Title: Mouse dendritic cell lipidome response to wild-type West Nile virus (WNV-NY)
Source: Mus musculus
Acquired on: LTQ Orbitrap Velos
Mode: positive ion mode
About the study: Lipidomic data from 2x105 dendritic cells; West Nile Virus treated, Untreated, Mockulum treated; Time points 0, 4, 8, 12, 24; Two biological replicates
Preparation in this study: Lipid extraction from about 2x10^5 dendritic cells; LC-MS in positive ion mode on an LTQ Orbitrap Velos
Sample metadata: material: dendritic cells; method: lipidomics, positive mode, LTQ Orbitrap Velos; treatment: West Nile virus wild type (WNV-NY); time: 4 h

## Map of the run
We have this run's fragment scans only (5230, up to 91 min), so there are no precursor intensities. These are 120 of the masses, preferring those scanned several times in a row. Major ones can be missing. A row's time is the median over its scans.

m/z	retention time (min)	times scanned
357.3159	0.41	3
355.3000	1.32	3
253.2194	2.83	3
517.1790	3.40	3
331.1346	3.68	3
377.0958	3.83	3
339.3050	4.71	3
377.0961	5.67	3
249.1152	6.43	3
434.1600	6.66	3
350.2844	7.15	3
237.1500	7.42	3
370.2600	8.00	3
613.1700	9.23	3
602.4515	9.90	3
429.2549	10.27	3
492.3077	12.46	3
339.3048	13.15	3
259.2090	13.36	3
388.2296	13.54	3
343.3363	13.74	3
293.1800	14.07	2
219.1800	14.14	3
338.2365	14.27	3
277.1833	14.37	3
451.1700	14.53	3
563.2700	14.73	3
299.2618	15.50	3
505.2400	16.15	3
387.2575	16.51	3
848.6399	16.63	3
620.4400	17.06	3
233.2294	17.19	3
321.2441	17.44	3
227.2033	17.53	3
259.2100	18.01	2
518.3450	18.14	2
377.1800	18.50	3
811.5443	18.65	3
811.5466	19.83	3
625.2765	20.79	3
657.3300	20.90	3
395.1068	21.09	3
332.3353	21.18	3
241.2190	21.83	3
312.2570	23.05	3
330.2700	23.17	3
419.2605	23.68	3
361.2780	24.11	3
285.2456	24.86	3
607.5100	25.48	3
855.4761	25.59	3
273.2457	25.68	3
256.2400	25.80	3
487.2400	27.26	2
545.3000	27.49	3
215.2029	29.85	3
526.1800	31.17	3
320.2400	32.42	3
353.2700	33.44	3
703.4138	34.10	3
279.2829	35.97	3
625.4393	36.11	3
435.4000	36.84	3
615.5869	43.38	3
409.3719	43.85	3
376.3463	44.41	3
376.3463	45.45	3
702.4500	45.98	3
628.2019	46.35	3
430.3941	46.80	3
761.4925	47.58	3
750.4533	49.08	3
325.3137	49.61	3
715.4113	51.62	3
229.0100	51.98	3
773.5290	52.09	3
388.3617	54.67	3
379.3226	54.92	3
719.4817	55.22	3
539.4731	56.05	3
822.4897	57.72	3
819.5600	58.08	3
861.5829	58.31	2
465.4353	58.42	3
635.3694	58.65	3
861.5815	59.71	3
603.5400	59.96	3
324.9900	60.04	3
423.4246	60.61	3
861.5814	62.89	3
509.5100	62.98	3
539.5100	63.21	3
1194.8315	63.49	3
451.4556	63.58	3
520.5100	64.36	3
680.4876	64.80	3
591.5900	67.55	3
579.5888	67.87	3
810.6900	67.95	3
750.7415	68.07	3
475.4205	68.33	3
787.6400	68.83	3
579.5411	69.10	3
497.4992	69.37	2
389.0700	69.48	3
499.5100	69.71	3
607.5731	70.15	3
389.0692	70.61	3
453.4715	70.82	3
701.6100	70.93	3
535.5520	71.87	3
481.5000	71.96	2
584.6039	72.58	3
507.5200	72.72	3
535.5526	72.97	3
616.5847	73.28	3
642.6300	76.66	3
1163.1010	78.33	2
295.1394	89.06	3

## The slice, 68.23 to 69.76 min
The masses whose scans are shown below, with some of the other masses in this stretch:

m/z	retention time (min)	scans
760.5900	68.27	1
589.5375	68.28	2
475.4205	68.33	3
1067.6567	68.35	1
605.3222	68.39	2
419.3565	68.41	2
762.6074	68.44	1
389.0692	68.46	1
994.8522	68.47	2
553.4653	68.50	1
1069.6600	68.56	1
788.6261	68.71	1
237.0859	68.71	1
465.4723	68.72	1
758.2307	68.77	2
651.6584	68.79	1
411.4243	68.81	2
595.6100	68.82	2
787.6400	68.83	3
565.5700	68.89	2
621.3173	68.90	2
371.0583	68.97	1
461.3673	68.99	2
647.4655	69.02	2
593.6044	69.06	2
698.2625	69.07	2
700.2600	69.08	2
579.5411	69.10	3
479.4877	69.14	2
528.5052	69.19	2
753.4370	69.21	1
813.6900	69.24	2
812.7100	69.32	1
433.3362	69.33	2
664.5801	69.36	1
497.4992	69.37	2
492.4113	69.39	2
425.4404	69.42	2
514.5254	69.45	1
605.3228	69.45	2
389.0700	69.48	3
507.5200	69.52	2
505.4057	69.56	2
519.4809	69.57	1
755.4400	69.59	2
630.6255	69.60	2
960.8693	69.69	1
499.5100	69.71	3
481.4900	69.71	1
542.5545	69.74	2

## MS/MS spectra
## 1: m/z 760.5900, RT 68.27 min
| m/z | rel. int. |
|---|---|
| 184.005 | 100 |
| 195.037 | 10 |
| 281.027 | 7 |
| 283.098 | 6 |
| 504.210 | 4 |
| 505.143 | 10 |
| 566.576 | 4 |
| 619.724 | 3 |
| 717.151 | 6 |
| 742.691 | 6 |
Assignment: Tentative composition C42H83NO8P+. Much of the strong signal is not assigned to this ion.

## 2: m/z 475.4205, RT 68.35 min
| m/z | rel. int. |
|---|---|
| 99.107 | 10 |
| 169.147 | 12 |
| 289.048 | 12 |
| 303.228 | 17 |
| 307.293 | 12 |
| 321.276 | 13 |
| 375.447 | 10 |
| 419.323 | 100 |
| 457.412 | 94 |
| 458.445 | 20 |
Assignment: Tentative composition C31H55O3+. This scan alone may not settle the call.

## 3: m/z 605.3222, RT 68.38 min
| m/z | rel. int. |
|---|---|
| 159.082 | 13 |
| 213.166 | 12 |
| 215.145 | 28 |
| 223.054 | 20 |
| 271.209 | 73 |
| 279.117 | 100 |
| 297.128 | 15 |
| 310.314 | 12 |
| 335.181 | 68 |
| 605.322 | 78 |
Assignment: Ion C33H51O6P2+, likely [M+H]+ of C33H50O6P2; structure open. This scan alone may not settle the call.
Annotated peaks: m/z 159.082 C11H11O+; m/z 213.166 C16H21+; m/z 215.145 C15H19O+; m/z 271.209 C19H27O+; m/z 605.322 C33H51O6P2+ precursor
Chance of each structure for C33H50O6P2 [M+H]+: Bis (2,4-di-tert-butylphenyl) pentaerythritol diphosphite, CC(C)(C)c1ccc(OP2OCC3(CO2)COP(Oc2ccc(C(C)(C)C)cc2C(C)(C)C)OC3)c(C(C)(C)C)c1, p=37%; CC(C)(C)c1cccc(C(C)(C)C)c1OP1OCC2(CO1)COP(Oc1c(C(C)(C)C)cccc1C(C)(C)C)OC2, p=5%; CC(C)(C)c1ccc(OP2COC3(CO2)COP(Oc2ccc(C(C)(C)C)cc2C(C)(C)C)OC3)c(C(C)(C)C)c1, p=3%; none of these, p=55%

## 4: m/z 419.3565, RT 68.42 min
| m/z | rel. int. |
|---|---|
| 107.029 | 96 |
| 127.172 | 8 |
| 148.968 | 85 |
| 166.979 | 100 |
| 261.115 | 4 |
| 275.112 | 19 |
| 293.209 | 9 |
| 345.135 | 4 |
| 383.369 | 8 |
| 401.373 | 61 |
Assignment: The ion is C27H47O3+. This scan alone may not settle the call. Much of the strong signal is not assigned to this ion.

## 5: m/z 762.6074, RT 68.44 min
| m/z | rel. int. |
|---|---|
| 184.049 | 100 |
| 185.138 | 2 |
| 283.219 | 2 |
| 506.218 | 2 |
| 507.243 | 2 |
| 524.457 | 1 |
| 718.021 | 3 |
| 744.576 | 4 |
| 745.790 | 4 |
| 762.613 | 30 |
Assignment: Tentative composition C42H85NO8P+.

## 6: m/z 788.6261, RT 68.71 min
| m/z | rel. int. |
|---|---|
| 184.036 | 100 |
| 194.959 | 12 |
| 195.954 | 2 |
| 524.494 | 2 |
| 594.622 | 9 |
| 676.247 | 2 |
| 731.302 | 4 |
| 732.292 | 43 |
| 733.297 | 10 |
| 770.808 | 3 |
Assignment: Tentative composition C44H87NO8P+. This scan alone may not settle the call.

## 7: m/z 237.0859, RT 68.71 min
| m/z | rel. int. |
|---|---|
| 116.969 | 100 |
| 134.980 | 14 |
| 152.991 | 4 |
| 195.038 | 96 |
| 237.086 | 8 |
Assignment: Probably not a sample metabolite as such: calcium adduct ion, CaC8H21O3S+.

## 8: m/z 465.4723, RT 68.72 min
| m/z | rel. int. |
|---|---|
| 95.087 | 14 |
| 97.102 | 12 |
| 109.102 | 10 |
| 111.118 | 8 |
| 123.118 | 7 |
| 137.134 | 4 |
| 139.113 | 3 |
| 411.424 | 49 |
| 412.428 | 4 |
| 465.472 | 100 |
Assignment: Ranked ion formulas (unconfirmed): C31H61O2+ 0.53. If C31H61O2+: assigned product ions: 411.424 C27H55O2+, 139.113 C9H15O+, 137.134 C10H17+, 123.118 C9H15+, 111.118 C8H15+, 109.102 C8H13+, 97.102 C7H13+, 95.087 C7H11+.

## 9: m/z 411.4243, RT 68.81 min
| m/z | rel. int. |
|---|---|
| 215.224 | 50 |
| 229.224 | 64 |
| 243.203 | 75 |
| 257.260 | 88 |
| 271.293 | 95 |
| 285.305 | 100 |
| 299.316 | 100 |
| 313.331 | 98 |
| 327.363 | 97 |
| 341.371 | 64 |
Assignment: Tentative composition C27H55O2+. This scan alone may not settle the call. Much of the strong signal is not assigned to this ion.

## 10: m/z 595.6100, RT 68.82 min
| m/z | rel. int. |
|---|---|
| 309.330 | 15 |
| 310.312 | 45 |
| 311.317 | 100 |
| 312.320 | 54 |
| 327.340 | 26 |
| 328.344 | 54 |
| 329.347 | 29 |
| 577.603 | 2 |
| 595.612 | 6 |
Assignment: Tentative composition C38H77N2O2+. The selected precursor is its M+2 isotope peak.

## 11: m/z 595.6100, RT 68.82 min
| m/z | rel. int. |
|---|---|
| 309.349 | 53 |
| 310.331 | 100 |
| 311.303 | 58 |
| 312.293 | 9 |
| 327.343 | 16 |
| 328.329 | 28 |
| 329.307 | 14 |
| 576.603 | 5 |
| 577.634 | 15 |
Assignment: Tentative composition C38H77N2O2+. The selected precursor is its M+2 isotope peak.

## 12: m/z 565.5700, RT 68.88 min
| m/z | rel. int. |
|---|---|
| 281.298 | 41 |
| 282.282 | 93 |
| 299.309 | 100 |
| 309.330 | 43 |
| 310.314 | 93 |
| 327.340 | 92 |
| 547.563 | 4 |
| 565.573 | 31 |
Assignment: Likely N-[2-(hexadecanoylamino)ethyl]octadecanamide, CCCCCCCCCCCCCCCCCC(=O)NCCNC(=O)CCCCCCCCCCCCCCC or a close isomer (C36H72N2O2, [M+H]+). Class: Fatty Acyls.
Annotated peaks: m/z 281.298 C18H37N2+; m/z 282.282 C18H36NO+; m/z 299.309 C18H39N2O+; m/z 309.330 C20H41N2+; m/z 310.314 C20H40NO+; m/z 327.340 C20H43N2O+; m/z 565.573 C36H73N2O2+ precursor

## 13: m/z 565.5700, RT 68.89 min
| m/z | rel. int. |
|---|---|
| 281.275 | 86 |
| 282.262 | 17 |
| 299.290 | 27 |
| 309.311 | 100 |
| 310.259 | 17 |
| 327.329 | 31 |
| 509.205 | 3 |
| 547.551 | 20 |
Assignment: The ion is C36H73N2O2+. This scan alone may not settle the call.

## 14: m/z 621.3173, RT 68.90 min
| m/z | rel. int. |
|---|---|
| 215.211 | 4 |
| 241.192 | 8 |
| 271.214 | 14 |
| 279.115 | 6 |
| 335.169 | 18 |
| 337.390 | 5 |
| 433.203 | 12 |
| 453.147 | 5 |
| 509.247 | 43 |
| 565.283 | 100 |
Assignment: The ion is C33H51O7P2+. This scan alone may not settle the call.

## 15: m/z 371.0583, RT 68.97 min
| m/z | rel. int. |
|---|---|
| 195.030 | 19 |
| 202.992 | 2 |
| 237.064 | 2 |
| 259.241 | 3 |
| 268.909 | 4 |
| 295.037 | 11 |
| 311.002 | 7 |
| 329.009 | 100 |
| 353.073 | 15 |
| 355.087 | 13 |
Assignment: Mass differences fit C3H6 to 329.009. Ranked ion formulas (unconfirmed): C14H15N2O8S+ 0.14.

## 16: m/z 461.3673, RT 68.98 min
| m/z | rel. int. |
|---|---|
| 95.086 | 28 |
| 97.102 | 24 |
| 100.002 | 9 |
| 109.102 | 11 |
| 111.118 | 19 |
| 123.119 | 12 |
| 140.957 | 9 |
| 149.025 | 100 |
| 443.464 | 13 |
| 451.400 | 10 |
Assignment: Ion C29H49O4+, likely [M+H]+ of C29H48O4; structure open. Class: Benzene and substituted derivatives.
Annotated peaks: m/z 95.086 C7H11+; m/z 97.102 C7H13+; m/z 109.102 C8H13+; m/z 111.118 C8H15+; m/z 123.119 C9H15+; m/z 149.025 C8H5O3+
Chance of each structure for C29H48O4 [M+H]+: 1-O-decyl 2-O-undecyl benzene-1,2-dicarboxylate, CCCCCCCCCCCOC(=O)c1ccccc1C(=O)OCCCCCCCCCC, p=19%; 2-henicosoxycarbonylbenzoic acid, CCCCCCCCCCCCCCCCCCCCCOC(=O)c1ccccc1C(=O)O, p=7%; 1-O-decyl 2-O-(9-methyldecyl) benzene-1,2-dicarboxylate, CCCCCCCCCCOC(=O)c1ccccc1C(=O)OCCCCCCCCC(C)C, p=3%; none of these, p=71%

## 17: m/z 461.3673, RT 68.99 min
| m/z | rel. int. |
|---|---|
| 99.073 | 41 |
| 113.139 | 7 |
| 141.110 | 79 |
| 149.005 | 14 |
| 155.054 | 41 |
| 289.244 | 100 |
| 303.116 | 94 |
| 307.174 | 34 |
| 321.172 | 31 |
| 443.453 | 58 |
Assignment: The ion is C29H49O4+. This scan alone may not settle the call. Much of the strong signal is not assigned to this ion.

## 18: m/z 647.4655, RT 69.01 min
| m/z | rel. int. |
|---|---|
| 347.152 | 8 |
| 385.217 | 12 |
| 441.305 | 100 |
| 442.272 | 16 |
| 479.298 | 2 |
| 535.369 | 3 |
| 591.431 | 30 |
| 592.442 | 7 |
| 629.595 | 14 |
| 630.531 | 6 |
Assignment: Tentative composition C42H64O3P+. This scan alone may not settle the call.

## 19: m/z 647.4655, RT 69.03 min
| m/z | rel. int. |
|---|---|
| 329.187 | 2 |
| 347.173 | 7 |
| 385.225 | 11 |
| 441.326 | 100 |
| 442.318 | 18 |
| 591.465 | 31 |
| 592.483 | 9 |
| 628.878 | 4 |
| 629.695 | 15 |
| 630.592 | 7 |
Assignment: Tentative composition C42H64O3P+. This scan alone may not settle the call.

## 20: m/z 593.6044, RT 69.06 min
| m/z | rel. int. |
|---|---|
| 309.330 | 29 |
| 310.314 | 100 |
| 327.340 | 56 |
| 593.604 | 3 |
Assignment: Likely CCCCCCCCCCCCCCCCCC(=O)NCCNC(=O)CCCCCCCCCCCCCCCCC or a close isomer (C38H76N2O2, [M+H]+). Class: Fatty Acyls.
Annotated peaks: m/z 309.330 C20H41N2+; m/z 310.314 C20H40NO+; m/z 327.340 C20H43N2O+; m/z 593.604 C38H77N2O2+ precursor

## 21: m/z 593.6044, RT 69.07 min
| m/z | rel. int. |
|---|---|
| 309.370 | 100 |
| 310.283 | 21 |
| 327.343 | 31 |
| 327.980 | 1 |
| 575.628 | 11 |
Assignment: The ion is C38H77N2O2+. This scan alone may not settle the call. Much of the strong signal is not assigned to this ion.

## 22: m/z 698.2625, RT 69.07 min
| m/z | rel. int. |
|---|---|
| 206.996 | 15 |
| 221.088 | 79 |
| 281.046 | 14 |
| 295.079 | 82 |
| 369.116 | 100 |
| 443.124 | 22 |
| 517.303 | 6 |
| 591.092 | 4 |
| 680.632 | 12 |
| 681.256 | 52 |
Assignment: Likely siloxane background ion. This scan alone may not settle the call.

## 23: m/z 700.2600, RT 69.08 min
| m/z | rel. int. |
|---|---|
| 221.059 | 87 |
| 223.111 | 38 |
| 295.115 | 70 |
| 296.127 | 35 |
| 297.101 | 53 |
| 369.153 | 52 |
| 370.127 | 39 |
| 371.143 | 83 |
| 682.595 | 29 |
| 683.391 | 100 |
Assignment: Likely siloxane background ion. This scan alone may not settle the call.

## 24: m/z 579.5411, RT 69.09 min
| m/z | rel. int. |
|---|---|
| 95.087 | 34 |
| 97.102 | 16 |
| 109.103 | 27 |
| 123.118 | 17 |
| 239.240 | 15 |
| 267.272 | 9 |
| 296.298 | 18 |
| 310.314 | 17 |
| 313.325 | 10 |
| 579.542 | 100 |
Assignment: Tentative composition C37H71O4+.
Annotated peaks: m/z 95.087 C7H11+; m/z 97.102 C7H13+; m/z 109.103 C8H13+; m/z 123.118 C9H15+; m/z 239.240 C16H31O+; m/z 267.272 C18H35O+; m/z 579.542 C37H71O4+ precursor

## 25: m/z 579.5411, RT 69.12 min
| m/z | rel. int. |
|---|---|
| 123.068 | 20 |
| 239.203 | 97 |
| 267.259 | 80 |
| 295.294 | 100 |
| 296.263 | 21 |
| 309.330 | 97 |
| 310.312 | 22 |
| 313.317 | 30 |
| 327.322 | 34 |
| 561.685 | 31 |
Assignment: The ion is C37H71O4+. This scan alone may not settle the call.

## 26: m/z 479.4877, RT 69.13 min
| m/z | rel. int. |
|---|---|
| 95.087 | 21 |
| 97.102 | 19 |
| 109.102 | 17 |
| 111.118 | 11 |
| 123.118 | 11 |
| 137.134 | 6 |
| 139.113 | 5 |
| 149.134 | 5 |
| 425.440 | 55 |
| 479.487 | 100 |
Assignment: Tentative composition C32H63O2+.
Annotated peaks: m/z 95.087 C7H11+; m/z 97.102 C7H13+; m/z 109.102 C8H13+; m/z 111.118 C8H15+; m/z 123.118 C9H15+; m/z 137.134 C10H17+; m/z 139.113 C9H15O+; m/z 149.134 C11H17+; m/z 425.440 C28H57O2+; m/z 479.487 C32H63O2+ precursor

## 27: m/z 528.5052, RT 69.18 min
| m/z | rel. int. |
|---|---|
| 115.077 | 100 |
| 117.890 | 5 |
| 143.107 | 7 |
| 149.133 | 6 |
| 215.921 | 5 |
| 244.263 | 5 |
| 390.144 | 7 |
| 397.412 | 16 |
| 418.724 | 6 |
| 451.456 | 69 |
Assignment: Tentative composition C32H66NO4+.
Annotated peaks: m/z 115.077 C6H11O2+; m/z 143.107 C8H15O2+; m/z 149.133 C11H17+; m/z 397.412 C26H53O2+; m/z 451.456 C30H59O2+

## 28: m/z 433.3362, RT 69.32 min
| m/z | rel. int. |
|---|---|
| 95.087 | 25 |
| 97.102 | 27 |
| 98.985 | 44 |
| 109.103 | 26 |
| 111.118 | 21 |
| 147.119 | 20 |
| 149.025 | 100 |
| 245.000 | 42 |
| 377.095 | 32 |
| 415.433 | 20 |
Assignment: Low-mass fragments fit 111.118 C8H15+, 97.102 C7H13+.

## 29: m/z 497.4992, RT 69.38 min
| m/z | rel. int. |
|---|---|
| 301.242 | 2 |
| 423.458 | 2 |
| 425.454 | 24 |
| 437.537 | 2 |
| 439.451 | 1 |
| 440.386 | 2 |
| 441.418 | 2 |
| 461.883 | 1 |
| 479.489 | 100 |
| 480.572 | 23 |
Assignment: Tentative composition C32H65O3+. This scan alone may not settle the call.
Annotated peaks: m/z 479.489 C32H63O2+

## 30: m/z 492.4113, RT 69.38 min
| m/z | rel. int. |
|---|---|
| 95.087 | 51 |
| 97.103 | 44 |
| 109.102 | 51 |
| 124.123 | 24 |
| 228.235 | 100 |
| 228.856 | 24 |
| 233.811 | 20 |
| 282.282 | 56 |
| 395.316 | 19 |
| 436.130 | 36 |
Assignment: Low-mass fragments fit 97.103 C7H13+. Ranked ion formulas (unconfirmed): C30H54NO4+ 0.19.

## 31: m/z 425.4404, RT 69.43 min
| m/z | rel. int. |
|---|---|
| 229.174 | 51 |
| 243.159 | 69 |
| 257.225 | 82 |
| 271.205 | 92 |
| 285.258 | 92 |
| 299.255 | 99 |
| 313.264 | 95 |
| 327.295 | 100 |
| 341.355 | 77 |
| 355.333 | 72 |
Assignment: The ion is C28H57O2+. This scan alone may not settle the call. Much of the strong signal is not assigned to this ion.

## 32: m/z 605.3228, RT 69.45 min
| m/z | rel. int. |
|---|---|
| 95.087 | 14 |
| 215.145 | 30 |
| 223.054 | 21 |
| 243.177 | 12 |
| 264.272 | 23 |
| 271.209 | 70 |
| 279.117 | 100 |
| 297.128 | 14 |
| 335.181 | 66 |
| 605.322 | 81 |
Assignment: Tentatively Bis (2,4-di-tert-butylphenyl) pentaerythritol diphosphite, CC(C)(C)c1ccc(OP2OCC3(CO2)COP(Oc2ccc(C(C)(C)C)cc2C(C)(C)C)OC3)c(C(C)(C)C)c1 (C33H50O6P2, [M+H]+). Class: Benzene and substituted derivatives. This scan alone may not settle the call.
Annotated peaks: m/z 95.087 C7H11+; m/z 215.145 C15H19O+; m/z 243.177 C17H23O+; m/z 271.209 C19H27O+; m/z 605.322 C33H51O6P2+ precursor
Chance of each structure for C33H50O6P2 [M+H]+: Bis (2,4-di-tert-butylphenyl) pentaerythritol diphosphite, CC(C)(C)c1ccc(OP2OCC3(CO2)COP(Oc2ccc(C(C)(C)C)cc2C(C)(C)C)OC3)c(C(C)(C)C)c1, p=65%; none of these, p=35%

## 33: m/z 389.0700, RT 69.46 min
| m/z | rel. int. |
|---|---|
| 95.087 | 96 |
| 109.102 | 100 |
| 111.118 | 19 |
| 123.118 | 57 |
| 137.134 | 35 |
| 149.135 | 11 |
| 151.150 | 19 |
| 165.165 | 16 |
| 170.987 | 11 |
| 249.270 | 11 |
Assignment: Low-mass fragments fit 149.135 C11H17+, 111.118 C8H15+.

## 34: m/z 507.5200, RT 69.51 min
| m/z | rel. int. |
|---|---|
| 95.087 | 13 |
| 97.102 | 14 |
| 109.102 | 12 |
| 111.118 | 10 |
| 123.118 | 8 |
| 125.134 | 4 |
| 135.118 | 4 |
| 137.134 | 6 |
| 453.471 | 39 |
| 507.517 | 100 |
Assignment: Tentative composition C34H67O2+.
Annotated peaks: m/z 95.087 C7H11+; m/z 97.102 C7H13+; m/z 109.102 C8H13+; m/z 111.118 C8H15+; m/z 123.118 C9H15+; m/z 125.134 C9H17+; m/z 135.118 C10H15+; m/z 137.134 C10H17+; m/z 453.471 C30H61O2+; m/z 507.517 C34H67O2+ precursor

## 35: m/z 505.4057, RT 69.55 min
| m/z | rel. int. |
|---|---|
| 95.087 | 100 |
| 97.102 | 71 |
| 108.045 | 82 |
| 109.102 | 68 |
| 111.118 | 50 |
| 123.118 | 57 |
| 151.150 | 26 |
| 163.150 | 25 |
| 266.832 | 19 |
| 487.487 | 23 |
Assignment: Low-mass fragments fit 111.118 C8H15+, 97.102 C7H13+. Ranked ion formulas (unconfirmed): C30H53N2O4+ 0.13.

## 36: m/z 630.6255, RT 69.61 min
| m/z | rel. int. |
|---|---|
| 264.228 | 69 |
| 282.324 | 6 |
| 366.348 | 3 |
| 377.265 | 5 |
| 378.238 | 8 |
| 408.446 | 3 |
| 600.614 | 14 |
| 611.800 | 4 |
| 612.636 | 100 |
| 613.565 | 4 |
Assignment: The ion is C42H80NO2+. This scan alone may not settle the call. Much of the strong signal is not assigned to this ion.

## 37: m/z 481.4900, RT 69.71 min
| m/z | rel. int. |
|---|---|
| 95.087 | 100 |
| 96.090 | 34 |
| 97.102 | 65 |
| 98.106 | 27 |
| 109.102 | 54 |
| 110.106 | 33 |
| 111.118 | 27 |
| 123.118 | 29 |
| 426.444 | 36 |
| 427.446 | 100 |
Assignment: Low-mass fragments fit 111.118 C8H15+, 97.102 C7H13+.

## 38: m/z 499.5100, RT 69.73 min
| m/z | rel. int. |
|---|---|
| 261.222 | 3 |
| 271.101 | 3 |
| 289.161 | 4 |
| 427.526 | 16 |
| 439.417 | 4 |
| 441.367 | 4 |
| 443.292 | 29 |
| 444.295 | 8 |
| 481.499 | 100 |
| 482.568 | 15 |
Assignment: Mass differences fit H2O to 481.499. Ranked ion formulas (unconfirmed): C32H67O3+ 0.42.

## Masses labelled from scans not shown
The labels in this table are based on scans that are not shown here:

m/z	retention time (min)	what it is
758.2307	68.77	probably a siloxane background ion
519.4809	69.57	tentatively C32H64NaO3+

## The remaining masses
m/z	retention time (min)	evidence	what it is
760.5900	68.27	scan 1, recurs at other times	tentatively C42H83NO8P+ (the spectrum may be mixed) (perhaps background, or a peak's tail)
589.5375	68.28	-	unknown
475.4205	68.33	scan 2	tentatively C31H55O3+
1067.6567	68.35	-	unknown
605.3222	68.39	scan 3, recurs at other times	probably C33H50O6P2 [M+H]+ (perhaps background, or a peak's tail)
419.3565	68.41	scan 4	probably C27H47O3+ (the spectrum may be mixed)
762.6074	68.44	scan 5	tentatively C42H85NO8P+
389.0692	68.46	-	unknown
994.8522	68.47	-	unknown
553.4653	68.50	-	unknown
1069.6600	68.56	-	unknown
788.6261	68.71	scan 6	tentatively C44H87NO8P+
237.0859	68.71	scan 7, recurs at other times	probably a calcium adduct ion (perhaps background, or a peak's tail)
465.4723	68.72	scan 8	unknown
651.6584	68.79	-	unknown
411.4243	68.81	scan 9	tentatively C27H55O2+ (the spectrum may be mixed)
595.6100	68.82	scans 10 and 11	perhaps an isotope peak of C38H77N2O2+
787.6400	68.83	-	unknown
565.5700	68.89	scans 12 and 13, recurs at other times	likely N-[2-(hexadecanoylamino)ethyl]octadecanamide or an isomer, C36H72N2O2 [M+H]+, usually a lab contaminant (perhaps background, or a peak's tail)
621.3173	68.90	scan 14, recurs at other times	probably C33H51O7P2+ (perhaps background, or a peak's tail)
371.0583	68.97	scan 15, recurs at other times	unknown (perhaps background, or a peak's tail)
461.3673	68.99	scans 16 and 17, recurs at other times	probably C29H48O4 [M+H]+ (perhaps background, or a peak's tail)
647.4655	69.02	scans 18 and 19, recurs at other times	tentatively C42H64O3P+ (perhaps background, or a peak's tail)
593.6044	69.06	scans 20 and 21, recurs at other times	likely CCCCCCCCCCCCCCCCCC(=O)NCCNC(=O)CCCCCCCCCCCCCCCCC or an isomer, C38H76N2O2 [M+H]+, usually a lab contaminant (perhaps background, or a peak's tail)
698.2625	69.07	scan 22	probably a siloxane background ion
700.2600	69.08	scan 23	probably a siloxane background ion
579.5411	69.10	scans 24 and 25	tentatively C37H71O4+
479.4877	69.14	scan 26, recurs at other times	tentatively C32H63O2+ (perhaps background, or a peak's tail)
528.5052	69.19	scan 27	tentatively C32H66NO4+
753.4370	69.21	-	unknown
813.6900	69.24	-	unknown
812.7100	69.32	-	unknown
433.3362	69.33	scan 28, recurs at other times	unknown (perhaps background, or a peak's tail)
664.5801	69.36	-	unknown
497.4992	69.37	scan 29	tentatively C32H65O3+
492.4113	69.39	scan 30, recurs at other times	unknown (perhaps background, or a peak's tail)
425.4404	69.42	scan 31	probably C28H57O2+ (the spectrum may be mixed)
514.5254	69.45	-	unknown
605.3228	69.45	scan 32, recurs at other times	tentatively Bis (2,4-di-tert-butylphenyl) pentaerythritol diphosphite, C33H50O6P2 [M+H]+, usually a lab contaminant (perhaps background, or a peak's tail)
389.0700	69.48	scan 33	unknown
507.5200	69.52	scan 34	tentatively C34H67O2+
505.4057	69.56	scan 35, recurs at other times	unknown (perhaps background, or a peak's tail)
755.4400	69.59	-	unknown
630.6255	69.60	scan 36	probably C42H80NO2+ (the spectrum may be mixed)
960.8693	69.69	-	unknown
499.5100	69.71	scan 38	unknown
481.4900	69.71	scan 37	unknown
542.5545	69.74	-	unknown